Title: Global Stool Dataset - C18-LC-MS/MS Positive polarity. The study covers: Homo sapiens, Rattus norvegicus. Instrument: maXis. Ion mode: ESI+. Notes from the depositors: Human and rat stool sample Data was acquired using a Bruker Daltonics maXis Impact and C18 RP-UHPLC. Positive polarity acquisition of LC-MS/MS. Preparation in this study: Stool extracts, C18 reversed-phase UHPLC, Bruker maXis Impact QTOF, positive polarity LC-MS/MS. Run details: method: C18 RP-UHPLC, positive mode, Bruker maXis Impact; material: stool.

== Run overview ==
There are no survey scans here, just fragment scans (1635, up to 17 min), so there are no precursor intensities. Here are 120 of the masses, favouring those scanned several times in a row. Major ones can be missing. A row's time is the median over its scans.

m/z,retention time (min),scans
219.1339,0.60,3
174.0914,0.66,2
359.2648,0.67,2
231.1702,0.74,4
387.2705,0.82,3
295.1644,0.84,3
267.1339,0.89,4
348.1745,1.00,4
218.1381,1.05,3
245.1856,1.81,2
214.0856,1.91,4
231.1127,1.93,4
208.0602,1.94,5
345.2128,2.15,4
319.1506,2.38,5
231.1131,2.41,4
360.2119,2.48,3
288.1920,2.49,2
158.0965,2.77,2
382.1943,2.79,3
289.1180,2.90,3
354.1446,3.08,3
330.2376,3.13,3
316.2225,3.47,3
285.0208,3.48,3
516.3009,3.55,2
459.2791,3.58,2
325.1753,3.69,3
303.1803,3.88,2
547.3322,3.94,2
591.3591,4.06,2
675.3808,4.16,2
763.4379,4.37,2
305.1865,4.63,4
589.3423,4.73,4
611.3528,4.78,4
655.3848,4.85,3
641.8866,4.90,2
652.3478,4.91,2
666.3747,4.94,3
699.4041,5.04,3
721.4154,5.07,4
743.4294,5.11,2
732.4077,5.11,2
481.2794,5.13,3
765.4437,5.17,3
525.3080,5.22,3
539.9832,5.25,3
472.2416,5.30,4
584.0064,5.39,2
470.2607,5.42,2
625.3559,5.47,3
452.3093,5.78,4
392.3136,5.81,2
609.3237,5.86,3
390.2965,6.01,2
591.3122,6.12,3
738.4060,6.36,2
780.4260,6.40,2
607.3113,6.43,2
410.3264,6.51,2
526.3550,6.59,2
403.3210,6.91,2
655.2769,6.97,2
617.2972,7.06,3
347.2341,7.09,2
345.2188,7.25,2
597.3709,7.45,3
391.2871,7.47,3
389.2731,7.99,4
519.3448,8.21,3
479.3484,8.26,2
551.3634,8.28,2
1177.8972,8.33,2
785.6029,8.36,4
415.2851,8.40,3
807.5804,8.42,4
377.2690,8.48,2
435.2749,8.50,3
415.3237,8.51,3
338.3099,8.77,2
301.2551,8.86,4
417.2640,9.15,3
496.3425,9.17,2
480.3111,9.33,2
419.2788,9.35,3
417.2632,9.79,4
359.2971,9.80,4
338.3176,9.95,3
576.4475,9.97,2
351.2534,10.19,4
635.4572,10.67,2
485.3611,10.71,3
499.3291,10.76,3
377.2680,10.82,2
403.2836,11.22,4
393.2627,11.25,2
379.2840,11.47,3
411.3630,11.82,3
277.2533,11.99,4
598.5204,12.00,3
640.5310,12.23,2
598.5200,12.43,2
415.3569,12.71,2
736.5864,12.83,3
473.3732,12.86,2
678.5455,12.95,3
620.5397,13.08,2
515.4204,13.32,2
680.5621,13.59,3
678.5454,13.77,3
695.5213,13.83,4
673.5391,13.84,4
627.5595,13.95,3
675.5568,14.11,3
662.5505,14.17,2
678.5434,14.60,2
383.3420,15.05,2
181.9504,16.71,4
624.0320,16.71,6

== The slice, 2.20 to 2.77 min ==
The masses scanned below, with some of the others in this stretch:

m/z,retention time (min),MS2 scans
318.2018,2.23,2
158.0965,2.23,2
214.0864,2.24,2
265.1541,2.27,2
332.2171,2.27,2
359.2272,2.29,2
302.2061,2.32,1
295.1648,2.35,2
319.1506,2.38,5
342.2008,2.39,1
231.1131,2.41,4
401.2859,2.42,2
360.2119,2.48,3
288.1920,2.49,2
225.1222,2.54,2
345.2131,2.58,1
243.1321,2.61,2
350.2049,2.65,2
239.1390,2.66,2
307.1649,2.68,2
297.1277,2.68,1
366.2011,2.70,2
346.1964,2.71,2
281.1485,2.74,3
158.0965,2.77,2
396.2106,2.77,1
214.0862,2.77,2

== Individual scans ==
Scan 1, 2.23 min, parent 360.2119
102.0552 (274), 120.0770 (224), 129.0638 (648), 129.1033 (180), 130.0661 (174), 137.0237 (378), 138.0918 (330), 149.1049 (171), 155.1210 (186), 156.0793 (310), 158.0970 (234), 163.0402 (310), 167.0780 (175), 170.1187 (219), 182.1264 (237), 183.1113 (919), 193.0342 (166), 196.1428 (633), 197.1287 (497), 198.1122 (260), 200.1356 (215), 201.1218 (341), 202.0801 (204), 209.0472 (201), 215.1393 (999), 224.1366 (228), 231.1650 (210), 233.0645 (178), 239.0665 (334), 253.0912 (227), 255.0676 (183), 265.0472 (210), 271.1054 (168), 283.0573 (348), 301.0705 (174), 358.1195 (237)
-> Likely formula C16H29N3O6 ([M+H]+, ion C16H30N3O6+). This scan alone may not settle the call.
Assigned peaks: m/z 215.1393 C10H19N2O3+; m/z 198.1122 C10H16NO3+; m/z 197.1287 C10H17N2O2+; m/z 170.1187 C9H16NO2+; m/z 163.0402 C9H7O3+; m/z 158.0970 C11H12N+; m/z 138.0918 C8H12NO+; m/z 137.0237 C7H5O3+; m/z 129.1033 C6H13N2O+; m/z 120.0770 C3H10N3O2+; m/z 102.0552 C4H8NO2+

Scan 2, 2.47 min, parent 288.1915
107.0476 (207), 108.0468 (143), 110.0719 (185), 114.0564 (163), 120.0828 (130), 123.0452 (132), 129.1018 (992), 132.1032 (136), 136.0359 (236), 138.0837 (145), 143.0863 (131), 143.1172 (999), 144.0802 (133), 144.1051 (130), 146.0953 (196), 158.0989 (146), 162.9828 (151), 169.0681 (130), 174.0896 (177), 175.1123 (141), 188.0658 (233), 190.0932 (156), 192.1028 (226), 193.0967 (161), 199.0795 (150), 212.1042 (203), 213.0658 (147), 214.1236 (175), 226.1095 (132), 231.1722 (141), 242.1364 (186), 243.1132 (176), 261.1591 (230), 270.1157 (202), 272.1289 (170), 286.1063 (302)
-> Tentative composition C13H26N3O4+. This scan alone may not settle the call.
Ranked candidates for C13H25N3O4 [M+H]+: Gly-Ile-Val, CCC(C)C(NC(=O)CN)C(=O)NC(C(=O)O)C(C)C (0.11); Gly-Val-Ile, CCC(C)C(NC(=O)C(NC(=O)CN)C(C)C)C(=O)O (0.10); Gly-Val-Leu, CC(C)CC(NC(=O)C(NC(=O)CN)C(C)C)C(=O)O (0.05); something else (0.74)
Assigned peaks: m/z 231.1722 C11H23N2O3+ loss of C2H3NO; m/z 193.0967 C10H13N2O2+; m/z 192.1028 C11H14NO2+; m/z 188.0658 C6H10N3O4+; m/z 175.1123 C12H15O+; m/z 158.0989 C11H12N+; m/z 146.0953 C10H12N+; m/z 144.0802 C10H10N+; m/z 143.1172 C7H15N2O+; m/z 143.0863 C11H11+; m/z 132.1032 C6H14NO2+; m/z 129.1018 C6H13N2O+; m/z 123.0452 C7H7O2+; m/z 120.0828 C8H10N+; m/z 114.0564 C5H8NO2+; m/z 110.0719 C5H8N3+

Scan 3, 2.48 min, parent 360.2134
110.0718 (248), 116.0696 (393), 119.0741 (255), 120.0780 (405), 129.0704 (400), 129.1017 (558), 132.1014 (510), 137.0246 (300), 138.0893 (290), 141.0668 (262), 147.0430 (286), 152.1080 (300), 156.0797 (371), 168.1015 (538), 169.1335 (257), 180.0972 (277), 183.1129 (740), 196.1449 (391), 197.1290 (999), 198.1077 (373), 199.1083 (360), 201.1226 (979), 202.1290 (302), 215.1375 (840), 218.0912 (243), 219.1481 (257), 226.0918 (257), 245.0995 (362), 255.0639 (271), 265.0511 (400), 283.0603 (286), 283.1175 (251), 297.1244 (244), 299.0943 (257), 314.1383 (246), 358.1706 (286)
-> Tentative composition C16H30N3O6+. This scan alone may not settle the call.
Ranked candidates for C16H29N3O6 [M+H]+: Leu-Glu-Val, CC(C)CC(N)C(=O)NC(CCC(=O)O)C(=O)NC(C(=O)O)C(C)C (0.10); Val-Glu-Ile, CCC(C)C(NC(=O)C(CCC(=O)O)NC(=O)C(N)C(C)C)C(=O)O (0.06); Glu-Val-Leu, CC(C)CC(NC(=O)C(NC(=O)C(N)CCC(=O)O)C(C)C)C(=O)O (0.05); Ile-Glu-Val, CCC(C)C(N)C(=O)NC(CCC(=O)O)C(=O)NC(C(=O)O)C(C)C (0.05); something else (0.74)
Assigned peaks: m/z 219.1481 C13H19N2O+; m/z 215.1375 C10H19N2O3+; m/z 201.1226 C9H17N2O3+; m/z 199.1083 C9H15N2O3+; m/z 198.1077 C5H16N3O5+; m/z 197.1290 C10H17N2O2+; m/z 196.1449 C10H18N3O+; m/z 183.1129 C9H15N2O2+; m/z 180.0972 C5H14N3O4+; m/z 169.1335 C9H17N2O+; m/z 168.1015 C9H14NO2+; m/z 156.0797 C11H10N+; m/z 152.1080 C9H14NO+; m/z 141.0668 C6H9N2O2+; m/z 138.0893 C3H12N3O3+; m/z 137.0246 C7H5O3+; m/z 132.1014 C6H14NO2+; m/z 129.1017 C6H13N2O+; m/z 129.0704 C10H9+; m/z 120.0780 C3H10N3O2+; m/z 116.0696 C5H10NO2+; m/z 110.0718 C5H8N3+

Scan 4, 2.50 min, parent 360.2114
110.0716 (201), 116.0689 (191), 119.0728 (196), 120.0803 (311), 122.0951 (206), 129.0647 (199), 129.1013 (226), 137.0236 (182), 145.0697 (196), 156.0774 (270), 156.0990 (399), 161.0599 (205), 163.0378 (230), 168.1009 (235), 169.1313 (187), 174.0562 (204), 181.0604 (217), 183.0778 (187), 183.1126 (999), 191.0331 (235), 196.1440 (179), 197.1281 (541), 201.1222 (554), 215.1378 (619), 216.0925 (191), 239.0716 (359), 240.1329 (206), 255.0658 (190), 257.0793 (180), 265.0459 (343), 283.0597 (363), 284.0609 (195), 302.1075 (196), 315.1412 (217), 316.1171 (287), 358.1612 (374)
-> Tentative composition C16H30N3O6+. This scan alone may not settle the call.
Ranked candidates for C16H29N3O6 [M+H]+: Leu-Glu-Val, CC(C)CC(N)C(=O)NC(CCC(=O)O)C(=O)NC(C(=O)O)C(C)C (0.10); Val-Glu-Ile, CCC(C)C(NC(=O)C(CCC(=O)O)NC(=O)C(N)C(C)C)C(=O)O (0.06); Glu-Val-Leu, CC(C)CC(NC(=O)C(NC(=O)C(N)CCC(=O)O)C(C)C)C(=O)O (0.05); Ile-Glu-Val, CCC(C)C(N)C(=O)NC(CCC(=O)O)C(=O)NC(C(=O)O)C(C)C (0.05); something else (0.74)
Assigned peaks: m/z 215.1378 C10H19N2O3+; m/z 201.1222 C9H17N2O3+; m/z 197.1281 C10H17N2O2+; m/z 196.1440 C10H18N3O+; m/z 183.1126 C9H15N2O2+; m/z 183.0778 C8H11N2O3+; m/z 181.0604 C8H9N2O3+; m/z 174.0562 C10H8NO2+; m/z 168.1009 C9H14NO2+; m/z 161.0599 C10H9O2+; m/z 156.0774 C6H10N3O2+; m/z 137.0236 C7H5O3+; m/z 129.1013 C6H13N2O+; m/z 129.0647 C5H9N2O2+; m/z 122.0951 C8H12N+; m/z 120.0803 C8H10N+; m/z 110.0716 C5H8N3+

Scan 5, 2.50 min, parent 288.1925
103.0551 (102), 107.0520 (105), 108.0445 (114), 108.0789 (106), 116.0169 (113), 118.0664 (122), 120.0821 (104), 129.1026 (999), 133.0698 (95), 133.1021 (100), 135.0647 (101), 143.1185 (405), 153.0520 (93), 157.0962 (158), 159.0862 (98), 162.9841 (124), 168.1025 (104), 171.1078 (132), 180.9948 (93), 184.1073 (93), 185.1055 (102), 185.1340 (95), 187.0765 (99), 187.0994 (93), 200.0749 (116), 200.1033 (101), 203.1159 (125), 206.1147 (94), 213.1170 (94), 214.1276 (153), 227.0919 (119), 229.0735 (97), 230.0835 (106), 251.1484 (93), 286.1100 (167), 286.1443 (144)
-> Likely formula C13H25N3O4 ([M+H]+, ion C13H26N3O4+). This scan alone may not settle the call.
Assigned peaks: m/z 206.1147 C7H16N3O4+ loss of C6H10; m/z 200.1033 C8H14N3O3+ loss of C5H12O; m/z 184.1073 C8H14N3O2+; m/z 168.1025 C9H14NO2+; m/z 157.0962 C7H13N2O2+; m/z 143.1185 C7H15N2O+; m/z 135.0647 C5H11O4+; m/z 133.1021 C10H13+; m/z 129.1026 C6H13N2O+; m/z 120.0821 C8H10N+; m/z 118.0664 C8H8N+; m/z 108.0445 C6H6NO+; m/z 103.0551 C8H7+

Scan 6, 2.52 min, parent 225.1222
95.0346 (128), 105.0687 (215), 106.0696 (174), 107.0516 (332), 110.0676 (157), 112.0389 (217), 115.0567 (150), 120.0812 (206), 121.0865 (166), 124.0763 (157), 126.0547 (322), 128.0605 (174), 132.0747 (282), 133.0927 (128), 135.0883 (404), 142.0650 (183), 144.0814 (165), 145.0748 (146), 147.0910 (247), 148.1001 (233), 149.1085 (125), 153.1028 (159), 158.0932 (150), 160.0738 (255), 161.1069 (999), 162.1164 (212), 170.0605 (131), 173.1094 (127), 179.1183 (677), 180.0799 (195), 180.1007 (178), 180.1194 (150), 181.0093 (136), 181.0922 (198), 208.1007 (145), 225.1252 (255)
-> Tentative composition C11H17N2O3+. This scan alone may not settle the call.
Assigned peaks: m/z 225.1252 C11H17N2O3+ precursor; m/z 180.1007 C10H14NO2+ loss of CH3NO; m/z 179.1183 C10H15N2O+ loss of CH2O2; m/z 161.1069 C10H13N2+ loss of CH2O2 + H2O; m/z 153.1028 C8H13N2O+ loss of C3H4O2; m/z 149.1085 C9H13N2+ loss of C2H4O3; m/z 147.0910 C9H11N2+ loss of C2H6O3; m/z 145.0748 C9H9N2+; m/z 144.0814 C10H10N+; m/z 142.0650 C10H8N+; m/z 126.0547 C6H8NO2+ loss of C5H9NO; m/z 124.0763 C7H10NO+; m/z 121.0865 C5H13O3+; m/z 120.0812 C8H10N+; m/z 112.0389 C5H6NO2+; m/z 105.0687 C8H9+

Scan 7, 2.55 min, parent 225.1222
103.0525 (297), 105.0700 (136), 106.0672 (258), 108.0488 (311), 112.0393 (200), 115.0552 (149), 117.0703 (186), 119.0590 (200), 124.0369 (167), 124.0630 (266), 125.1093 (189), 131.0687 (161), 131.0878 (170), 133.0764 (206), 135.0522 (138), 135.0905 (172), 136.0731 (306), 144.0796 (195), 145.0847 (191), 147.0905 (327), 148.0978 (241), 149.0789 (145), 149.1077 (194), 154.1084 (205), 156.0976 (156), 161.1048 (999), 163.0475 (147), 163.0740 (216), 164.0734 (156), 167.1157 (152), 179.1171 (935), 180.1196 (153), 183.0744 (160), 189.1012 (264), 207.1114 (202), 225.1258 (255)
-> Tentative composition C11H17N2O3+. This scan alone may not settle the call.
Assigned peaks: m/z 225.1258 C11H17N2O3+ precursor; m/z 207.1114 C11H15N2O2+ loss of H2O; m/z 189.1012 C11H13N2O+ loss of 2 H2O; m/z 179.1171 C10H15N2O+ loss of CH2O2; m/z 149.1077 C9H13N2+ loss of C2H4O3; m/z 148.0978 C6H14NO3+ loss of C5H3N; m/z 145.0847 C7H13O3+ loss of C4H4N2; m/z 144.0796 C10H10N+; m/z 135.0905 C8H11N2+ loss of C3H6O3; m/z 133.0764 C8H9N2+ loss of C3H8O3; m/z 131.0878 C10H11+ loss of CH6N2O3; m/z 125.1093 C7H13N2+; m/z 117.0703 C9H9+; m/z 115.0552 C9H7+; m/z 112.0393 C5H6NO2+; m/z 106.0672 C7H8N+; m/z 105.0700 C8H9+

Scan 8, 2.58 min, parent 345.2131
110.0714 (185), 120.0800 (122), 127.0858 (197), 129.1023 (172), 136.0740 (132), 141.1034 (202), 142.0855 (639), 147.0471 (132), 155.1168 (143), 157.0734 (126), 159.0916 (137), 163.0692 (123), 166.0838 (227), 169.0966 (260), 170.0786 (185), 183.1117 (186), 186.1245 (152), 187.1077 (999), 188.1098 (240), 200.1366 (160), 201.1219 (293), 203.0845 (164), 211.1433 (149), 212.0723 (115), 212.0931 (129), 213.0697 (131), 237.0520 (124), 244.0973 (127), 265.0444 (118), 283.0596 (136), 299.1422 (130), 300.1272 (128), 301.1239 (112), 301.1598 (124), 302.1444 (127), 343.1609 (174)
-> Likely formula C15H28N4O5 ([M+H]+, ion C15H29N4O5+). This scan alone may not settle the call.
Assigned peaks: m/z 212.0931 C10H14NO4+; m/z 201.1219 C9H17N2O3+; m/z 187.1077 C8H15N2O3+; m/z 186.1245 C8H16N3O2+; m/z 170.0786 C3H12N3O5+; m/z 169.0966 C8H13N2O2+; m/z 166.0838 C4H12N3O4+; m/z 159.0916 C10H11N2+; m/z 157.0734 C5H9N4O2+; m/z 155.1168 C8H15N2O+; m/z 141.1034 C7H13N2O+; m/z 129.1023 C6H13N2O+; m/z 127.0858 C6H11N2O+; m/z 120.0800 C8H10N+; m/z 110.0714 C5H8N3+

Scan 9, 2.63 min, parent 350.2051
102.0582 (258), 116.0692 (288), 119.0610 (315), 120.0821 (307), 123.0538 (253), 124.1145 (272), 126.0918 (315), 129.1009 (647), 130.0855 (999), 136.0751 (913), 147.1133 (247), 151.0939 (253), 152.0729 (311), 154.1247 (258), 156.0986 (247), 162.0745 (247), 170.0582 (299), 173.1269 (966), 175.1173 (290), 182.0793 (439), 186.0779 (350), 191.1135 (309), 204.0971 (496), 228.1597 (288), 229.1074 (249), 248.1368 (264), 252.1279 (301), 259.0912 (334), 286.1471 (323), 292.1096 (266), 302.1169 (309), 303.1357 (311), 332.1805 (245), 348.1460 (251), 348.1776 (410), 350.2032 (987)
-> Tentative composition C16H29N3NaO4+. Another ion of the same compound would help confirm this.
Assigned peaks: m/z 350.2032 C16H29N3NaO4+ precursor; m/z 248.1368 C11H19N3NaO2+; m/z 186.0779 C8H12NO4+; m/z 182.0793 C7H13NNaO3+; m/z 156.0986 C6H15NNaO2+; m/z 154.1247 C9H16NO+; m/z 152.0729 C8H10NO2+; m/z 130.0855 C6H12NO2+; m/z 126.0918 C7H12NO+; m/z 123.0538 C4H8N2NaO+; m/z 120.0821 C8H10N+; m/z 119.0610 C7H7N2+

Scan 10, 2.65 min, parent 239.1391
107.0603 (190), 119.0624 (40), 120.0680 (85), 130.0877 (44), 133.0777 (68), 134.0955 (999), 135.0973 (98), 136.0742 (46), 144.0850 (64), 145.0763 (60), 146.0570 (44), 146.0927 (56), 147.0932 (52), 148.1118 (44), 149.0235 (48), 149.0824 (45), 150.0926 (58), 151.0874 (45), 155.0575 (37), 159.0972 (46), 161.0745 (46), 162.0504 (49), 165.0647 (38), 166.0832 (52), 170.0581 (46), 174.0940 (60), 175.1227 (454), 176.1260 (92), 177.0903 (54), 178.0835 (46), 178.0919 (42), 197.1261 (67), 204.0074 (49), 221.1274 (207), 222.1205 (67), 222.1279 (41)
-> Tentative composition C12H19N2O3+.
Assigned peaks: m/z 221.1274 C12H17N2O2+ loss of H2O; m/z 177.0903 C11H13O2+ loss of CH6N2O; m/z 175.1227 C11H15N2+ loss of CH2O2 + H2O; m/z 174.0940 C11H12NO+; m/z 151.0874 C8H11N2O+ loss of C4H8O2; m/z 150.0926 C9H12NO+ loss of C3H7NO2; m/z 148.1118 C10H14N+ loss of C2H5NO3; m/z 147.0932 C9H11N2+ loss of C3H8O3; m/z 145.0763 C9H9N2+; m/z 134.0955 C9H12N+; m/z 133.0777 C8H9N2+; m/z 130.0877 C6H12NO2+; m/z 107.0603 C6H7N2+

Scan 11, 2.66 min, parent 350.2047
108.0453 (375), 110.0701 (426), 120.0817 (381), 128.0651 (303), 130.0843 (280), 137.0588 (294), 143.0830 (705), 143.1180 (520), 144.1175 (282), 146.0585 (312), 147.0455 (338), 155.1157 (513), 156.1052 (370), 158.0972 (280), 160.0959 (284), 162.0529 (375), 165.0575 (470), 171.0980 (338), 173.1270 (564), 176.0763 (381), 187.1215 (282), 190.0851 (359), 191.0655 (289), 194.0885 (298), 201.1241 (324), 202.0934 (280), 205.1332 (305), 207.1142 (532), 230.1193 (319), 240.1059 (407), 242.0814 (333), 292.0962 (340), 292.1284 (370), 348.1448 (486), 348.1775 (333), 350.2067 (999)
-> Tentative composition C16H29N3NaO4+. Another ion of the same compound would help confirm this.
Assigned peaks: m/z 350.2067 C16H29N3NaO4+ precursor; m/z 292.1284 C12H19N3NaO4+ loss of C4H10; m/z 230.1193 C14H16NO2+; m/z 194.0885 C7H13N3NaO2+; m/z 187.1215 C10H16N2Na+; m/z 160.0959 C7H14NO3+; m/z 158.0972 C11H12N+; m/z 155.1157 C6H16N2NaO+; m/z 147.0455 C9H7O2+; m/z 146.0585 C7H9NNaO+; m/z 143.1180 C7H15N2O+; m/z 120.0817 C8H10N+; m/z 108.0453 C6H6NO+

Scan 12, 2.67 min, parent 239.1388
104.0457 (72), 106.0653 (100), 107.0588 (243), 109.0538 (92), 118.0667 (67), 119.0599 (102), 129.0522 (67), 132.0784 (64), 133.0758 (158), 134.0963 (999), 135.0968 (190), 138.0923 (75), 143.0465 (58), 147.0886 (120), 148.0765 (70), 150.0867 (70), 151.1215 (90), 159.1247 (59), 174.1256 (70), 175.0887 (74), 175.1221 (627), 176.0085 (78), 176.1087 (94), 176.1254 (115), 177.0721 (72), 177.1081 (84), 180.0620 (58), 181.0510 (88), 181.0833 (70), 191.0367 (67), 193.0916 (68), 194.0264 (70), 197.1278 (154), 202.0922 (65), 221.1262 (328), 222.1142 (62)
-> Tentative composition C12H19N2O3+. This scan alone may not settle the call.
Assigned peaks: m/z 222.1142 C12H16NO3+ loss of NH3; m/z 197.1278 C10H17N2O2+ loss of C2H2O; m/z 176.1087 C11H14NO+ loss of CH5NO2; m/z 175.1221 C11H15N2+ loss of CH2O2 + H2O; m/z 175.0887 C10H11N2O+; m/z 148.0765 C9H10NO+ loss of C3H9NO2; m/z 143.0465 C5H7N2O3+ loss of C7H12; m/z 138.0923 C8H12NO+; m/z 134.0963 C9H12N+; m/z 133.0758 C8H9N2+; m/z 119.0599 C7H7N2+; m/z 118.0667 C8H8N+; m/z 106.0653 C7H8N+

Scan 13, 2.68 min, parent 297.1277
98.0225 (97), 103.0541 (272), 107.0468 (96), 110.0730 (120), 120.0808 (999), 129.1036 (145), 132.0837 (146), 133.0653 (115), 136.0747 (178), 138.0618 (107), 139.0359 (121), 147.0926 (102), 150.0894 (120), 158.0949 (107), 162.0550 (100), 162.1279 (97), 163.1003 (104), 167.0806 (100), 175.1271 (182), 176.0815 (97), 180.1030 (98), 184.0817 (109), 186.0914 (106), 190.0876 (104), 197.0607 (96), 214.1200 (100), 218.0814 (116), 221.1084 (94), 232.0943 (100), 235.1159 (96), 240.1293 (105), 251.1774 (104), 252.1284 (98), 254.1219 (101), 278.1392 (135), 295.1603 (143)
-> Likely formula C14H20N2O3S ([M+H]+, ion C14H21N2O3S+). This scan alone may not settle the call.
Assigned peaks: m/z 254.1219 C13H20NO2S+ loss of HNCO; m/z 218.0814 C12H12NO3+; m/z 190.0876 C11H12NO2+; m/z 186.0914 C12H12NO+; m/z 184.0817 C9H14NOS+; m/z 180.1030 C10H14NO2+; m/z 167.0806 C8H11N2O2+; m/z 162.1279 C11H16N+; m/z 162.0550 C9H8NO2+; m/z 147.0926 C9H11N2+; m/z 136.0747 C8H10NO+; m/z 133.0653 C9H9O+; m/z 132.0837 C6H14NS+; m/z 129.1036 C6H13N2O+; m/z 120.0808 C8H10N+; m/z 107.0468 C2H7N2O3+; m/z 103.0541 C8H7+; m/z 98.0225 C4H4NO2+

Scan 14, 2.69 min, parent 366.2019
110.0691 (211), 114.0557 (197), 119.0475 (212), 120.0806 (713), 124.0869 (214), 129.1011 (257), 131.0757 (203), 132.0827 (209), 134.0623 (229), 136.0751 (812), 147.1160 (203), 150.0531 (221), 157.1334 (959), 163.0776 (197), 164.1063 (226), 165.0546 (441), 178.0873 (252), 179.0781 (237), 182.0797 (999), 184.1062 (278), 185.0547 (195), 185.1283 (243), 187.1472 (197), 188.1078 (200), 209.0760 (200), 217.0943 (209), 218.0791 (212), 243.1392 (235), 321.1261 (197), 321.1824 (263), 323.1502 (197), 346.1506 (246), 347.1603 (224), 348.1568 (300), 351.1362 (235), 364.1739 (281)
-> Tentative composition C18H28N3O5+. This scan alone may not settle the call.
Ranked candidates for C18H27N3O5 [M+H]+: Phe-Leu-Ser, CC(C)CC(NC(=O)C(N)Cc1ccccc1)C(=O)NC(CO)C(=O)O (0.13); Phe-Ile-Ser, CCC(C)C(NC(=O)C(N)Cc1ccccc1)C(=O)NC(CO)C(=O)O (0.10); Phe-Ser-Leu, CC(C)CC(NC(=O)C(CO)NC(=O)C(N)Cc1ccccc1)C(=O)O (0.03); Phe-Ser-Ile, CCC(C)C(NC(=O)C(CO)NC(=O)C(N)Cc1ccccc1)C(=O)O (0.03); something else (0.71)
Assigned peaks: m/z 321.1824 C17H25N2O4+ loss of CH3NO; m/z 243.1392 C16H19O2+; m/z 218.0791 C7H12N3O5+; m/z 188.1078 C12H14NO+; m/z 187.1472 C14H19+; m/z 185.1283 C9H17N2O2+; m/z 185.0547 C7H9N2O4+; m/z 182.0797 C4H12N3O5+; m/z 178.0873 C10H12NO2+; m/z 165.0546 C9H9O3+; m/z 164.1063 C10H14NO+; m/z 163.0776 C10H11O2+; m/z 157.1334 C8H17N2O+; m/z 147.1160 C11H15+; m/z 136.0751 C8H10NO+; m/z 134.0623 C8H8NO+; m/z 132.0827 C9H10N+; m/z 129.1011 C6H13N2O+; m/z 124.0869 C6H10N3+; m/z 120.0806 C8H10N+; m/z 114.0557 C5H8NO2+

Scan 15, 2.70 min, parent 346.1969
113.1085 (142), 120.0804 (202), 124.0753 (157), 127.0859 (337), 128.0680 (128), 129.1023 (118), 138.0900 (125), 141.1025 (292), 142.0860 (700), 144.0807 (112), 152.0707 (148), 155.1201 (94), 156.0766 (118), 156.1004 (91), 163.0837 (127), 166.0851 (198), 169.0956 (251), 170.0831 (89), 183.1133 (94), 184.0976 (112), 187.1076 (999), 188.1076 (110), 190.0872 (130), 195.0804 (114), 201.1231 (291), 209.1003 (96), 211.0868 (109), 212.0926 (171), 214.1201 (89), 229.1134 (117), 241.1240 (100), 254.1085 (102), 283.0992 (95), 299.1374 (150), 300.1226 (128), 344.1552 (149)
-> Tentative composition C15H28N3O6+. This scan alone may not settle the call.
Ranked candidates for C15H27N3O6 [M+H]+: Val-Asp-Ile, CCC(C)C(NC(=O)C(CC(=O)O)NC(=O)C(N)C(C)C)C(=O)O (0.10); Asp-Val-Leu, CC(C)CC(NC(=O)C(NC(=O)C(N)CC(=O)O)C(C)C)C(=O)O (0.04); Leu-Asp-Val, CC(C)CC(N)C(=O)NC(CC(=O)O)C(=O)NC(C(=O)O)C(C)C (0.03); something else (0.83)
Assigned peaks: m/z 214.1201 C9H16N3O3+; m/z 212.0926 C10H14NO4+; m/z 201.1231 C9H17N2O3+; m/z 190.0872 C11H12NO2+; m/z 188.1076 C12H14NO+; m/z 187.1076 C8H15N2O3+; m/z 184.0976 C9H14NO3+; m/z 183.1133 C9H15N2O2+; m/z 170.0831 C8H12NO3+; m/z 166.0851 C9H12NO2+; m/z 156.0766 C6H10N3O2+; m/z 155.1201 C8H15N2O+; m/z 152.0707 C8H10NO2+; m/z 144.0807 C10H10N+; m/z 142.0860 C7H12NO2+; m/z 141.1025 C7H13N2O+; m/z 129.1023 C6H13N2O+; m/z 127.0859 C6H11N2O+; m/z 124.0753 C7H10NO+; m/z 120.0804 C8H10N+; m/z 113.1085 C6H13N2+

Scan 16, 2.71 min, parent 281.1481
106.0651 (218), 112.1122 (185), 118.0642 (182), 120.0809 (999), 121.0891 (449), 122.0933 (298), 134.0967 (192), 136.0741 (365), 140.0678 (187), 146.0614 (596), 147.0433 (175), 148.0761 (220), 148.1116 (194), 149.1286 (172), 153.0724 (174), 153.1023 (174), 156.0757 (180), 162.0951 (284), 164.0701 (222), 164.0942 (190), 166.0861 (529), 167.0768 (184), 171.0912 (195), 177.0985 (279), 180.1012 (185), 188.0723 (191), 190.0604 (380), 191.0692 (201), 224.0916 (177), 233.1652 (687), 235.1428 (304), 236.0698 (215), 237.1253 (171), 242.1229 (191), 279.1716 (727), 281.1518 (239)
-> Mass differences fit CH2O2 to 235.1428. By mass alone: 112.1122 C7H14N+. No formula scored well. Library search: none.

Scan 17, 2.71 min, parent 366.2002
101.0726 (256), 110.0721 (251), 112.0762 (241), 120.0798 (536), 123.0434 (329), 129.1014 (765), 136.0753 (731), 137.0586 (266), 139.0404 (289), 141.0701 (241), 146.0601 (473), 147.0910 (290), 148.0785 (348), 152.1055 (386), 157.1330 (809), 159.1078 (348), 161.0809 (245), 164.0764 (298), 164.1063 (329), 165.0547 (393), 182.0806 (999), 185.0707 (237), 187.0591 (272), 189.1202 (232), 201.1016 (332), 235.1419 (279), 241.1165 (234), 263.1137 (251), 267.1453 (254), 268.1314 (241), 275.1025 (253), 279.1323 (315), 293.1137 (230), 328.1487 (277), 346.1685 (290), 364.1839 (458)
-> Tentative composition C18H28N3O5+. This scan alone may not settle the call.
Ranked candidates for C18H27N3O5 [M+H]+: Phe-Leu-Ser, CC(C)CC(NC(=O)C(N)Cc1ccccc1)C(=O)NC(CO)C(=O)O (0.11); Phe-Ile-Ser, CCC(C)C(NC(=O)C(N)Cc1ccccc1)C(=O)NC(CO)C(=O)O (0.09); Phe-Ser-Leu, CC(C)CC(NC(=O)C(CO)NC(=O)C(N)Cc1ccccc1)C(=O)O (0.03); something else (0.77)
Assigned peaks: m/z 293.1137 C14H17N2O5+ loss of C4H11N; m/z 279.1323 C14H19N2O4+ loss of C4H9NO; m/z 241.1165 C11H17N2O4+; m/z 201.1016 C12H13N2O+; m/z 185.0707 C11H9N2O+; m/z 182.0806 C9H12NO3+; m/z 165.0547 C9H9O3+; m/z 164.1063 C10H14NO+; m/z 161.0809 C7H13O4+; m/z 157.1330 C8H17N2O+; m/z 147.0910 C9H11N2+; m/z 146.0601 C9H8NO+; m/z 141.0701 C11H9+; m/z 139.0404 C7H7O3+; m/z 136.0753 C8H10NO+; m/z 129.1014 C6H13N2O+; m/z 120.0798 C8H10N+; m/z 112.0762 C6H10NO+; m/z 110.0721 C5H8N3+; m/z 101.0726 C4H9N2O+

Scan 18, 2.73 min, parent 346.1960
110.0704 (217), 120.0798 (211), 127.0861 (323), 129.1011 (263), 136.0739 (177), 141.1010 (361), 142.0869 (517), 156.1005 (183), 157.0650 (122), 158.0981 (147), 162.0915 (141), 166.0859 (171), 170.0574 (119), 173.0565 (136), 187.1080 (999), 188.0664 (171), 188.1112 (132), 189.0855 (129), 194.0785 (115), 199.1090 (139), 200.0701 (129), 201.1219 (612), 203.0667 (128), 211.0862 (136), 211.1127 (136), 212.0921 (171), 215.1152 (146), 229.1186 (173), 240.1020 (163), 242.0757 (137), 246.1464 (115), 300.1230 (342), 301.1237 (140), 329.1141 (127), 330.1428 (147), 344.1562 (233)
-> Tentative composition C15H28N3O6+. This scan alone may not settle the call.
Ranked candidates for C15H27N3O6 [M+H]+: Val-Asp-Ile, CCC(C)C(NC(=O)C(CC(=O)O)NC(=O)C(N)C(C)C)C(=O)O (0.10); Asp-Val-Leu, CC(C)CC(NC(=O)C(NC(=O)C(N)CC(=O)O)C(C)C)C(=O)O (0.04); Leu-Asp-Val, CC(C)CC(N)C(=O)NC(CC(=O)O)C(=O)NC(C(=O)O)C(C)C (0.03); something else (0.83)
Assigned peaks: m/z 246.1464 C10H20N3O4+; m/z 229.1186 C10H17N2O4+; m/z 212.0921 C10H14NO4+; m/z 203.0667 C7H11N2O5+; m/z 201.1219 C9H17N2O3+; m/z 200.0701 C12H10NO2+; m/z 199.1090 C9H15N2O3+; m/z 194.0785 C5H12N3O5+; m/z 188.0664 C6H10N3O4+; m/z 187.1080 C8H15N2O3+; m/z 173.0565 C6H9N2O4+; m/z 170.0574 C6H8N3O3+; m/z 166.0859 C9H12NO2+; m/z 162.0915 C10H12NO+; m/z 158.0981 C11H12N+; m/z 157.0650 C11H9O+; m/z 142.0869 C7H12NO2+; m/z 141.1010 C7H13N2O+; m/z 129.1011 C6H13N2O+; m/z 127.0861 C6H11N2O+; m/z 120.0798 C8H10N+; m/z 110.0704 C5H8N3+

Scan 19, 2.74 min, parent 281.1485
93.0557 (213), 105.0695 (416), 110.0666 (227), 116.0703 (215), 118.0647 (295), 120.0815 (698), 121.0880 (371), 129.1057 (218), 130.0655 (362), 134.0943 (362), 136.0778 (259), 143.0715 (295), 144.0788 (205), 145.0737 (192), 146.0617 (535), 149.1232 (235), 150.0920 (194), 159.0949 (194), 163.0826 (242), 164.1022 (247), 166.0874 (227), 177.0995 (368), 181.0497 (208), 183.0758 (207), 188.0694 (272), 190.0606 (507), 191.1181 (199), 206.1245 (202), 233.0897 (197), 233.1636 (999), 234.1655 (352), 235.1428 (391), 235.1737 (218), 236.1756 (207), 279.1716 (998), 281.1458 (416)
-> Mass differences fit CH2O2 to 235.1428. By mass alone: 116.0703 C5H10NO2+. No formula scored well. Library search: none.

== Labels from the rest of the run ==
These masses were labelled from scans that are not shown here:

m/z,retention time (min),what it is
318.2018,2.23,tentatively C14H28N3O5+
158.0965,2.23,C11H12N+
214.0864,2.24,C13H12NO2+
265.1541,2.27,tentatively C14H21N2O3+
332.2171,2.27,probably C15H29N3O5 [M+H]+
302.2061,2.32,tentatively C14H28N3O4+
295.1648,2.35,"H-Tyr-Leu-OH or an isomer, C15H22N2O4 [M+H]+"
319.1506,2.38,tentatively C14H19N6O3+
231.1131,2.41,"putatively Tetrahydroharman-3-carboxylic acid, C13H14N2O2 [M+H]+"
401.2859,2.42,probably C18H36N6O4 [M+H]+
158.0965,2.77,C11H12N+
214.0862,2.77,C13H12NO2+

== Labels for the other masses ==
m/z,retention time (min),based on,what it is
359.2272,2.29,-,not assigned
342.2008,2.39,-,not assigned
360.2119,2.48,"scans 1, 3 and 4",probably C16H29N3O6 [M+H]+
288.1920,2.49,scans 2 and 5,probably C13H25N3O4 [M+H]+
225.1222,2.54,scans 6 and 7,tentatively C11H17N2O3+
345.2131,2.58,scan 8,probably C15H28N4O5 [M+H]+
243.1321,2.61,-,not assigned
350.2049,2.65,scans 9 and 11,tentatively C16H29N3NaO4+
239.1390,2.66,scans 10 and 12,tentatively C12H19N2O3+
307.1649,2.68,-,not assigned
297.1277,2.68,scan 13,probably C14H20N2O3S [M+H]+
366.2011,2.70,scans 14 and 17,tentatively C18H28N3O5+
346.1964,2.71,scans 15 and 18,tentatively C15H28N3O6+
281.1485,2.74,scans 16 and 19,not assigned
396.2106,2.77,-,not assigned